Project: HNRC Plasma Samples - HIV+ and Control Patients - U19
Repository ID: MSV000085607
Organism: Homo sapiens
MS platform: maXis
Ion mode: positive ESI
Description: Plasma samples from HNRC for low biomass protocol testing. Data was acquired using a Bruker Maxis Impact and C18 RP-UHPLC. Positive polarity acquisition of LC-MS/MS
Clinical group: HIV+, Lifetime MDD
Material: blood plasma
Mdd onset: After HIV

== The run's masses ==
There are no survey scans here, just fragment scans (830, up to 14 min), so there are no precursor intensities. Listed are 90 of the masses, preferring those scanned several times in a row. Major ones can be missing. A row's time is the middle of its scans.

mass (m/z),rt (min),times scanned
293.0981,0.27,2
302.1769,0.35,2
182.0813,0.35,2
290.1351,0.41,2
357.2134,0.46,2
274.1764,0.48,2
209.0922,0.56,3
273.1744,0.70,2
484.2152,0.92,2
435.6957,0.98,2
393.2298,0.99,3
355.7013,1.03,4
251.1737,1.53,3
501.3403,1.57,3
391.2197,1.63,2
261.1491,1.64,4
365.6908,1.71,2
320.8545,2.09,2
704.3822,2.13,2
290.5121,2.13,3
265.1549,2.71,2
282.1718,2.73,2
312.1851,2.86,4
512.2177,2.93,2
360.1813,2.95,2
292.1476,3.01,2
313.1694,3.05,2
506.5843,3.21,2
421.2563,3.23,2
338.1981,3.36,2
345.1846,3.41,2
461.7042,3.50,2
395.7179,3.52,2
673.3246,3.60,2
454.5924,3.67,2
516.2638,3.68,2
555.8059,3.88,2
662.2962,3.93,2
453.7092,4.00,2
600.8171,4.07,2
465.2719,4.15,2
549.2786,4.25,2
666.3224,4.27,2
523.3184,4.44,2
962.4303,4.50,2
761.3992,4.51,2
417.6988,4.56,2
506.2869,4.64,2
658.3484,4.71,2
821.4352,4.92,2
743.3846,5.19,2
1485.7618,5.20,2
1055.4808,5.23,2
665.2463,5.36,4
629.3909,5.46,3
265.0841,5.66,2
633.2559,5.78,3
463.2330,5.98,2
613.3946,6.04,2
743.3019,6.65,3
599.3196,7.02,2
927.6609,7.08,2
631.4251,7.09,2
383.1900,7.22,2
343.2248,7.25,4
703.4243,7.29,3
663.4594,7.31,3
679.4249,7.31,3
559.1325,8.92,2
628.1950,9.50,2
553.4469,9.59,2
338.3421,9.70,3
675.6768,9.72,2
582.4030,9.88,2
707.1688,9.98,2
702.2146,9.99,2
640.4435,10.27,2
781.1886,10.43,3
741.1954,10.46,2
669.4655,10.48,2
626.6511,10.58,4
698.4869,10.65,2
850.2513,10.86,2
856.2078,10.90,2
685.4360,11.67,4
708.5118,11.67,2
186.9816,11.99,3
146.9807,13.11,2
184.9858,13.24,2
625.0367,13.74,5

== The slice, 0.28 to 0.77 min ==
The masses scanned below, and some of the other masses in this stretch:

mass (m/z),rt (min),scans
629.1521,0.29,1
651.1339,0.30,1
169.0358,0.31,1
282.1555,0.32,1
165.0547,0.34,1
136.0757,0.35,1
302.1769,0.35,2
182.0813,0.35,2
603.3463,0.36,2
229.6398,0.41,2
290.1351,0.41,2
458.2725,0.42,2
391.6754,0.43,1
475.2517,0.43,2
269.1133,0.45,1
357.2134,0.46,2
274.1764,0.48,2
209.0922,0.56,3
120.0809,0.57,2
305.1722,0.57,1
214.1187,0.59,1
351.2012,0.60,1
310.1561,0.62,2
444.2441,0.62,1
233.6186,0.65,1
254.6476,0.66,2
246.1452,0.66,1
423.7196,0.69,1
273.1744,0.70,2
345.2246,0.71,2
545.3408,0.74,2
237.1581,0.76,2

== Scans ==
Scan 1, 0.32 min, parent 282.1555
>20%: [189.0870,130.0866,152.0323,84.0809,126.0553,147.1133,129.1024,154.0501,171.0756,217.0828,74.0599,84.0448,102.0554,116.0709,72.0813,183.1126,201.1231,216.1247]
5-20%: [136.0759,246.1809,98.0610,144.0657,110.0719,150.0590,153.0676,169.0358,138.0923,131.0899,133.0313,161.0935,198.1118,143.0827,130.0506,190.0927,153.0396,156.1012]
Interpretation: Fragments with one fitting formula: 147.1133 C6H15N2O2+, 130.0866 C6H12NO2+, 129.1024 C6H13N2O+, 116.0709 C5H10NO2+, 102.0554 C4H8NO2+, 84.0809 C5H10N+, 74.0599 C3H8NO+, 72.0813 C4H10N+. Commonly read as 84.0809 (lysine or pipecolate immonium), though other structures fit.

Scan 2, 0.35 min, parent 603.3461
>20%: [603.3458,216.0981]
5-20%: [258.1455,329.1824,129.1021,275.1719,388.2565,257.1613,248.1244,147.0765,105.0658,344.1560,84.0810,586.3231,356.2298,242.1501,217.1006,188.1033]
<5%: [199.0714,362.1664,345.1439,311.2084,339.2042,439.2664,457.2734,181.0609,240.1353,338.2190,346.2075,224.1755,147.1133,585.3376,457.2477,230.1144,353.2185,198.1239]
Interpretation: Ion C25H47N8O9+, likely [M+H]+ of C25H46N8O9; structure open. Confidence 0.95. Class: Polypeptides.
Peak assignments: m/z 84.0810 C5H10N+; m/z 105.0658 C3H9N2O2+; m/z 129.1021 C6H13N2O+; m/z 147.0765 C5H11N2O3+; m/z 147.1133 C6H15N2O2+; m/z 181.0609 C8H9N2O3+; m/z 188.1033 C7H14N3O3+; m/z 198.1239 C9H16N3O2+; m/z 199.0714 C8H11N2O4+; m/z 216.0981 C8H14N3O4+; m/z 224.1755 C12H22N3O+; m/z 240.1353 C11H18N3O3+; m/z 242.1501 C11H20N3O3+; m/z 248.1244 C9H18N3O5+; m/z 257.1613 C11H21N4O3+; m/z 275.1719 C11H23N4O4+; m/z 311.2084 C15H27N4O3+; m/z 338.2190 C16H28N5O3+; m/z 344.1560 C13H22N5O6+; m/z 356.2298 C16H30N5O4+; m/z 388.2565 C17H34N5O5+; m/z 457.2734 C15H37N8O8+; m/z 585.3376 C25H45N8O8+ loss of H2O; m/z 603.3458 C25H47N8O9+ precursor
Chance of each structure for C25H46N8O9 [M+H]+: CC(C)CC(NC(=O)C(CCC(N)=O)NC(=O)C(N)CO)C(=O)NC(CCC(N)=O)C(=O)NC(CCCCN)C(=O)O (in silico): 0.10; other: 0.90

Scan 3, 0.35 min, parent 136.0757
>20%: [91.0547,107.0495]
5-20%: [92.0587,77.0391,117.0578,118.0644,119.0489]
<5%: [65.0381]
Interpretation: The ion is C8H10NO+. May be an in-source fragment. Confidence 1.00.
Peak assignments: m/z 65.0381 C5H5+ loss of C3H5NO; m/z 77.0391 C6H5+ loss of C2H5NO; m/z 91.0547 C7H7+ loss of CH3NO; m/z 107.0495 C7H7O+ loss of CH3N; m/z 118.0644 C8H8N+ loss of H2O; m/z 119.0489 C8H7O+ loss of NH3

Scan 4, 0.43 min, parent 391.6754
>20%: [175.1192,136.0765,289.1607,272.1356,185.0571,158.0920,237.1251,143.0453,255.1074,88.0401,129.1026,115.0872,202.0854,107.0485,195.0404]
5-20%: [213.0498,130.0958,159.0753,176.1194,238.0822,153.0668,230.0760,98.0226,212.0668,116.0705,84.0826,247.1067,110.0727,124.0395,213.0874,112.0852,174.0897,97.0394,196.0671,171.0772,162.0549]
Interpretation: Fragments with one fitting formula: 171.0772 C7H11N2O3+, 143.0453 C5H7N2O3+, 129.1026 C6H13N2O+, 124.0395 C6H6NO2+, 116.0705 C5H10NO2+, 115.0872 C5H11N2O+, 97.0394 C4H5N2O+.

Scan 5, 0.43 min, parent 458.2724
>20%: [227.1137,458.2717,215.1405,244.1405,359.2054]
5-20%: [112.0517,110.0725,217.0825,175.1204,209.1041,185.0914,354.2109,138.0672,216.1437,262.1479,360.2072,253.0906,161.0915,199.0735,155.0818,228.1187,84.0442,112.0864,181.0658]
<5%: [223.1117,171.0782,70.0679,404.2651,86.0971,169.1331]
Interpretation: Ion C19H36N7O6+, likely [M+H]+ of C19H35N7O6; structure open. Confidence 0.93. Class: Polypeptides.
Peak assignments: m/z 84.0442 C4H6NO+; m/z 86.0971 C5H12N+; m/z 112.0864 C5H10N3+; m/z 138.0672 C6H8N3O+; m/z 155.0818 C7H11N2O2+; m/z 161.0915 C6H13N2O3+; m/z 169.1331 C9H17N2O+; m/z 181.0658 C13H9O+; m/z 185.0914 C8H13N2O3+; m/z 199.0735 C9H7N6+; m/z 209.1041 C9H13N4O2+; m/z 227.1137 C9H15N4O3+; m/z 244.1405 C9H18N5O3+; m/z 354.2109 C11H28N7O6+; m/z 458.2717 C19H36N7O6+ precursor
Chance of each structure for C19H35N7O6 [M+H]+: CC(C)C(NC(=O)C1CCCN1C(=O)C(CCCNC(=N)N)NC(=O)C(N)CO)C(=O)O (in silico): 0.20; other: 0.80

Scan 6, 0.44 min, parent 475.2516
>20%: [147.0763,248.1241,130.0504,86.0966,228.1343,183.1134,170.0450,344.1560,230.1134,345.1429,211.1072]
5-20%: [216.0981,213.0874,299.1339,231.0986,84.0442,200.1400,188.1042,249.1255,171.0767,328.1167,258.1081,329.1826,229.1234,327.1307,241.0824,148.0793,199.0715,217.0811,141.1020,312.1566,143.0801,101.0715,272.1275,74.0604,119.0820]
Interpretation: Ion C19H35N6O8+, likely [M+H]+ of C19H34N6O8; structure open. Confidence 0.98. Class: Polypeptides.
Peak assignments: m/z 74.0604 C3H8NO+; m/z 84.0442 C4H6NO+; m/z 86.0966 C5H12N+; m/z 101.0715 C4H9N2O+; m/z 119.0820 C4H11N2O2+; m/z 130.0504 C5H8NO3+; m/z 141.1020 C7H13N2O+; m/z 147.0763 C5H11N2O3+; m/z 170.0450 C7H8NO4+; m/z 171.0767 C7H11N2O3+; m/z 183.1134 C9H15N2O2+; m/z 199.0715 C8H11N2O4+; m/z 200.1400 C9H18N3O2+; m/z 211.1072 C10H15N2O3+; m/z 213.0874 C9H13N2O4+; m/z 216.0981 C8H14N3O4+; m/z 228.1343 C10H18N3O3+; m/z 229.1234 C15H17O2+; m/z 230.1134 C9H16N3O4+; m/z 241.0824 C10H13N2O5+; m/z 248.1241 C9H18N3O5+; m/z 258.1081 C10H16N3O5+; m/z 272.1275 C16H18NO3+; m/z 312.1566 C14H22N3O5+; m/z 327.1307 C13H19N4O6+; m/z 329.1826 C14H25N4O5+; m/z 344.1560 C13H22N5O6+
Chance of each structure for C19H34N6O8 [M+H]+: CCC(C)C(N)C(=O)NC(CC(N)=O)C(=O)NC(C(=O)NC(CCC(N)=O)C(=O)O)C(C)O (in silico): 0.08; CC(C)CC(N)C(=O)NC(CC(N)=O)C(=O)NC(C(=O)NC(CCC(N)=O)C(=O)O)C(C)O (in silico): 0.05; other: 0.87

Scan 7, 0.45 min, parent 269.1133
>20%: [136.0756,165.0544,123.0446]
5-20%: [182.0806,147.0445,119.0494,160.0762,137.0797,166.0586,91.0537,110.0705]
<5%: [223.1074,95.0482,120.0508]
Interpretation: [M+H]+ of Ser-Tyr (C12H16N2O5); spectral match. NC(CO)C(=O)NC(Cc1ccc(O)cc1)C(=O)O Isomers are not excluded. Class: Carboxylic acids and derivatives.
Peak assignments: m/z 91.0537 C7H7+ benzyl/tropylium; m/z 119.0494 C8H7O+; m/z 123.0446 C7H7O2+; m/z 136.0756 C8H10NO+ tyrosine immonium; m/z 147.0445 C9H7O2+; m/z 160.0762 C10H10NO+; m/z 165.0544 C9H9O3+; m/z 182.0806 C9H12NO3+ loss of C3H5NO2; m/z 223.1074 C11H15N2O3+ loss of CH2O2

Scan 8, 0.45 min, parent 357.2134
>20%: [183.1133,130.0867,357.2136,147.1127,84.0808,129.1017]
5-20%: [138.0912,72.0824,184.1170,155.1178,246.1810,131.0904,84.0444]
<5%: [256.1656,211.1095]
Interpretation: Ion C16H29N4O5+, likely [M+H]+ of C16H28N4O5; structure open. Confidence 0.81. Class: Polypeptides.
Peak assignments: m/z 84.0444 C4H6NO+; m/z 84.0808 C5H10N+; m/z 129.1017 C6H13N2O+; m/z 130.0867 C6H12NO2+; m/z 138.0912 C8H12NO+; m/z 147.1127 C6H15N2O2+; m/z 155.1178 C8H15N2O+; m/z 183.1133 C9H15N2O2+; m/z 246.1810 C11H24N3O3+; m/z 256.1656 C12H22N3O3+; m/z 357.2136 C16H29N4O5+ precursor
Chance of each structure for C16H28N4O5 [M+H]+: PyroGlu-Val-Lys, CC(C)C(NC(=O)C1CCC(=O)N1)C(=O)NC(CCCCN)C(=O)O: 0.47; other: 0.53

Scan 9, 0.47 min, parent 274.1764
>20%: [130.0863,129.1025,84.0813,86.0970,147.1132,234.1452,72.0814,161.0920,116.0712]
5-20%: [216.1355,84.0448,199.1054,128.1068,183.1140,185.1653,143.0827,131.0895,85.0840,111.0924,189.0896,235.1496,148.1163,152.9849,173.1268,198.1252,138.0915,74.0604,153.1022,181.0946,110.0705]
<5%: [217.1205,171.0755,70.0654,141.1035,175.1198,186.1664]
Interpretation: Ion C12H24N3O4+, likely [M+H]+ of C12H23N3O4; structure open. Confidence 0.76.
Peak assignments: m/z 70.0654 C4H8N+; m/z 72.0814 C4H10N+; m/z 74.0604 C3H8NO+; m/z 84.0448 C4H6NO+; m/z 84.0813 C5H10N+; m/z 86.0970 C5H12N+; m/z 110.0705 C5H8N3+; m/z 111.0924 C6H11N2+; m/z 116.0712 C5H10NO2+; m/z 128.1068 C7H14NO+; m/z 129.1025 C6H13N2O+; m/z 130.0863 C6H12NO2+; m/z 138.0915 C8H12NO+; m/z 147.1132 C6H15N2O2+; m/z 153.1022 C8H13N2O+; m/z 161.0920 C6H13N2O3+; m/z 185.1653 C10H21N2O+ loss of C2H3NO3; m/z 234.1452 C9H20N3O4+ loss of C3H4

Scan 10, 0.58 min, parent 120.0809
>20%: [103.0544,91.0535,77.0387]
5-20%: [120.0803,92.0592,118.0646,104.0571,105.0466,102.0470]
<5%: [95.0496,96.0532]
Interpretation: The ion is C8H10N+. A better scan would help confirm this. Confidence 0.98.
Peak assignments: m/z 77.0387 C6H5+ loss of C2H5N; m/z 91.0535 C7H7+ loss of CH3N; m/z 103.0544 C8H7+ loss of NH3; m/z 120.0803 C8H10N+ precursor

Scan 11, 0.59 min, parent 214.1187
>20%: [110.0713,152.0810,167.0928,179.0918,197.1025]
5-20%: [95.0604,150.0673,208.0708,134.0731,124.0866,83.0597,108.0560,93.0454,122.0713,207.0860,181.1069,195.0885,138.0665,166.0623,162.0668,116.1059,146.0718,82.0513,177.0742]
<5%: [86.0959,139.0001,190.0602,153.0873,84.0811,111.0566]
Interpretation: Ion formula probably C9H16N3O3+. Confidence 0.69.
Peak assignments: m/z 83.0597 C4H7N2+; m/z 84.0811 C5H10N+; m/z 86.0959 C5H12N+; m/z 93.0454 C5H5N2+; m/z 95.0604 C5H7N2+; m/z 108.0560 C5H6N3+; m/z 110.0713 C5H8N3+; m/z 122.0713 C6H8N3+ loss of C3H8O3; m/z 124.0866 C6H10N3+ loss of C3H6O3; m/z 138.0665 C6H8N3O+ loss of C3H8O2; m/z 146.0718 C8H8N3+; m/z 152.0810 C7H10N3O+ loss of C2H6O2; m/z 162.0668 C8H8N3O+
Chance of each structure for C9H15N3O3 [M+H]+: 2-methoxyethyl (2S)-2-amino-3-(1H-imidazol-5-yl)propanoate, COCCOC(=O)C(N)Cc1cnc[nH]1: 0.13; CC(CO)NC(Cc1cnc[nH]1)C(=O)O: 0.07; NC(Cc1cnc[nH]1)C(=O)OCCCO (in silico): 0.07; other: 0.73

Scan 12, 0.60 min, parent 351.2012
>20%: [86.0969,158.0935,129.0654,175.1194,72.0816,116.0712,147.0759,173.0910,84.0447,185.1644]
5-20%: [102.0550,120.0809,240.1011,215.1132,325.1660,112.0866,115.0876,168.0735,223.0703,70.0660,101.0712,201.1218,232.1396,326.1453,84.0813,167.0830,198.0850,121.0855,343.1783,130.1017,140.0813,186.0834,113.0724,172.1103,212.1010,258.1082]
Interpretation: Fragments with one fitting formula: 120.0809 C8H10N+, 116.0712 C5H10NO2+, 112.0866 C5H10N3+, 102.0550 C4H8NO2+, 101.0712 C4H9N2O+, 86.0969 C5H12N+, 84.0813 C5H10N+, 84.0447 C4H6NO+. Commonly read as 120.0809 (phenylalanine immonium), 86.0969 (leucine or isoleucine immonium), 84.0447 (glutamate or glutamine fragment), though other structures fit.

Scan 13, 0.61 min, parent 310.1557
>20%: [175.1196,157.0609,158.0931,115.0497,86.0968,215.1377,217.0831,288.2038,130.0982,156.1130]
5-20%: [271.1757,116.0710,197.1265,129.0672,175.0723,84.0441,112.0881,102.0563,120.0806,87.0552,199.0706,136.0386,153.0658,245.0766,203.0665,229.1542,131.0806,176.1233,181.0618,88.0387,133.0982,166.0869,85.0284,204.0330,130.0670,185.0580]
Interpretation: Fragments with one fitting formula: 166.0869 C9H12NO2+, 156.1130 C7H14N3O+, 153.0658 C7H9N2O2+, 120.0806 C8H10N+, 116.0710 C5H10NO2+, 87.0552 C3H7N2O+, 86.0968 C5H12N+, 85.0284 C4H5O2+, 84.0441 C4H6NO+. Commonly read as 86.0968 (leucine or isoleucine immonium), though other structures fit.

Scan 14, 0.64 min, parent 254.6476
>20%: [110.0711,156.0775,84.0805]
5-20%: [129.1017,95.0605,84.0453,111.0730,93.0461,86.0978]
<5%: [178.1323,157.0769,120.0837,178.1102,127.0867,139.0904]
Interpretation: Not annotated.

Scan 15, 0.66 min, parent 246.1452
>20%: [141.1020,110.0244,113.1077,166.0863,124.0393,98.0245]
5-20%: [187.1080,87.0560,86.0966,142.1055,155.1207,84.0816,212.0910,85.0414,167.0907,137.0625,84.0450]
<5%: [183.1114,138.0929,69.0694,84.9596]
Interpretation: Tentatively Asn-Leu, CC(C)CC(NC(=O)C(N)CC(N)=O)C(=O)O or a related isomer (C10H19N3O4, [M+H]+). Confidence 0.65. Class: Carboxylic acids and derivatives.
Peak assignments: m/z 69.0694 C5H9+; m/z 84.0450 C4H6NO+; m/z 84.0816 C5H10N+; m/z 86.0966 C5H12N+; m/z 87.0560 C3H7N2O+; m/z 98.0245 C4H4NO2+; m/z 110.0244 C5H4NO2+; m/z 113.1077 C6H13N2+; m/z 124.0393 C6H6NO2+; m/z 141.1020 C7H13N2O+; m/z 166.0863 C9H12NO2+; m/z 187.1080 C8H15N2O3+ loss of C2H5NO

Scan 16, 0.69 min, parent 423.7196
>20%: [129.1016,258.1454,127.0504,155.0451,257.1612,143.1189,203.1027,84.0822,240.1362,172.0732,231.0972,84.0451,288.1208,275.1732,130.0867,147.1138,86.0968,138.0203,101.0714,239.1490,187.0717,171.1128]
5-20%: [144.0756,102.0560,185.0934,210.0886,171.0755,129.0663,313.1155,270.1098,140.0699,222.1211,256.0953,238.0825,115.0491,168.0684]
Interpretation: Fragments with one fitting formula: 171.1128 C8H15N2O2+, 155.0451 C6H7N2O3+, 130.0867 C6H12NO2+, 129.0663 C5H9N2O2+, 127.0504 C5H7N2O2+, 101.0714 C4H9N2O+, 86.0968 C5H12N+. Commonly read as 86.0968 (leucine or isoleucine immonium), though other structures fit.

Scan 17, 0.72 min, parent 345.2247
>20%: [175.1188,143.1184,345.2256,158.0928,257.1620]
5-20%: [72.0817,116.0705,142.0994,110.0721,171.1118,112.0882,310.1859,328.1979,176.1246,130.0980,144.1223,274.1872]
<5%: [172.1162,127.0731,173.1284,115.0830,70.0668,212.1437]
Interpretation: Ion C14H29N6O4+, likely [M+H]+ of C14H28N6O4; structure open. Confidence 0.99. Class: Polypeptides.
Peak assignments: m/z 72.0817 C4H10N+; m/z 110.0721 C5H8N3+; m/z 116.0705 C5H10NO2+; m/z 130.0980 C5H12N3O+; m/z 143.1184 C7H15N2O+; m/z 158.0928 C6H12N3O2+; m/z 173.1284 C8H17N2O2+; m/z 175.1188 C6H15N4O2+; m/z 274.1872 C11H24N5O3+ loss of C3H5NO; m/z 328.1979 C14H26N5O4+ loss of NH3; m/z 345.2256 C14H29N6O4+ precursor
Chance of each structure for C14H28N6O4 [M+H]+: alanylvalylarginine, CC(N)C(=O)NC(C(=O)NC(CCCN=C(N)N)C(=O)O)C(C)C: 0.45; other: 0.55

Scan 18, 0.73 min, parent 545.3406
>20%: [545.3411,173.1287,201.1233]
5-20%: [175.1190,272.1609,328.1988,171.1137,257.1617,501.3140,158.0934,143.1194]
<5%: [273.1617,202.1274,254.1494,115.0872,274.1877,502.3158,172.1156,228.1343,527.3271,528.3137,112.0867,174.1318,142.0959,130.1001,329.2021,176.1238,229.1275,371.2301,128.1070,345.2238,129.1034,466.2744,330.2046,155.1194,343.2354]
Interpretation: Ion C23H45N8O7+, likely [M+H]+ of C23H44N8O7; structure open. Confidence 0.88. Class: Carboxylic acids and derivatives.
Peak assignments: m/z 112.0867 C5H10N3+; m/z 115.0872 C5H11N2O+; m/z 128.1070 C7H14NO+; m/z 158.0934 C6H12N3O2+; m/z 171.1137 C8H15N2O2+; m/z 173.1287 C8H17N2O2+; m/z 175.1190 C6H15N4O2+; m/z 201.1233 C9H17N2O3+; m/z 228.1343 C10H18N3O3+; m/z 254.1494 C12H20N3O3+; m/z 257.1617 C11H21N4O3+; m/z 272.1609 C12H22N3O4+; m/z 274.1877 C11H24N5O3+; m/z 328.1988 C14H26N5O4+; m/z 345.2238 C14H29N6O4+; m/z 371.2301 C17H31N4O5+; m/z 501.3140 C21H41N8O6+ loss of C2H4O; m/z 528.3137 C23H42N7O7+ loss of NH3; m/z 545.3411 C23H45N8O7+ precursor

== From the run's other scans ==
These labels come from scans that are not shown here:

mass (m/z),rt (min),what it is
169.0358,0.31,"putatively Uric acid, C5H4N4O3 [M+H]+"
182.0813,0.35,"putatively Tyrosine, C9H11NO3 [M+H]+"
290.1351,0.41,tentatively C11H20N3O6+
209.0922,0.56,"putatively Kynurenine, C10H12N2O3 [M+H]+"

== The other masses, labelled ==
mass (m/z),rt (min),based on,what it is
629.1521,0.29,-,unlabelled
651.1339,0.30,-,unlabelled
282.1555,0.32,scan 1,unlabelled
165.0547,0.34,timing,probably [M+H-NH3]+ of the molecule that gives 182.0813 (putatively Tyrosine)
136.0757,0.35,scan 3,C8H10NO+
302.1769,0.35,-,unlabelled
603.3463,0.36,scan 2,probably C25H46N8O9 [M+H]+
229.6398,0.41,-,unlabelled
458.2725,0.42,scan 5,probably C19H35N7O6 [M+H]+
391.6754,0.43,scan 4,unlabelled
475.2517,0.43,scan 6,probably C19H34N6O8 [M+H]+
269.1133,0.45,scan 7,"putatively Ser-Tyr, C12H16N2O5 [M+H]+"
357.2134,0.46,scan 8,probably C16H28N4O5 [M+H]+
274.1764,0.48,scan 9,probably C12H23N3O4 [M+H]+
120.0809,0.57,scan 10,probably C8H10N+
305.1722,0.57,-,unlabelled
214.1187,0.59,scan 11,tentatively C9H16N3O3+
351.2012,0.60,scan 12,unlabelled
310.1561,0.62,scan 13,unlabelled
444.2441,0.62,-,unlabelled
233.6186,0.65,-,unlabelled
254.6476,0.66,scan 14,unlabelled
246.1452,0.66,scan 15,"tentatively Asn-Leu or an isomer, C10H19N3O4 [M+H]+"
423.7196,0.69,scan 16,unlabelled
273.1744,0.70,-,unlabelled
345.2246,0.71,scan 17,probably C14H28N6O4 [M+H]+
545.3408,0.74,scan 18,probably C23H44N8O7 [M+H]+
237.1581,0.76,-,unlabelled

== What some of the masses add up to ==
- At 0.35 min, 2 masses probably come from one molecule, putatively Tyrosine (C9H11NO3): 182.0813 [M+H]+ and 165.0547 [M+H-NH3]+.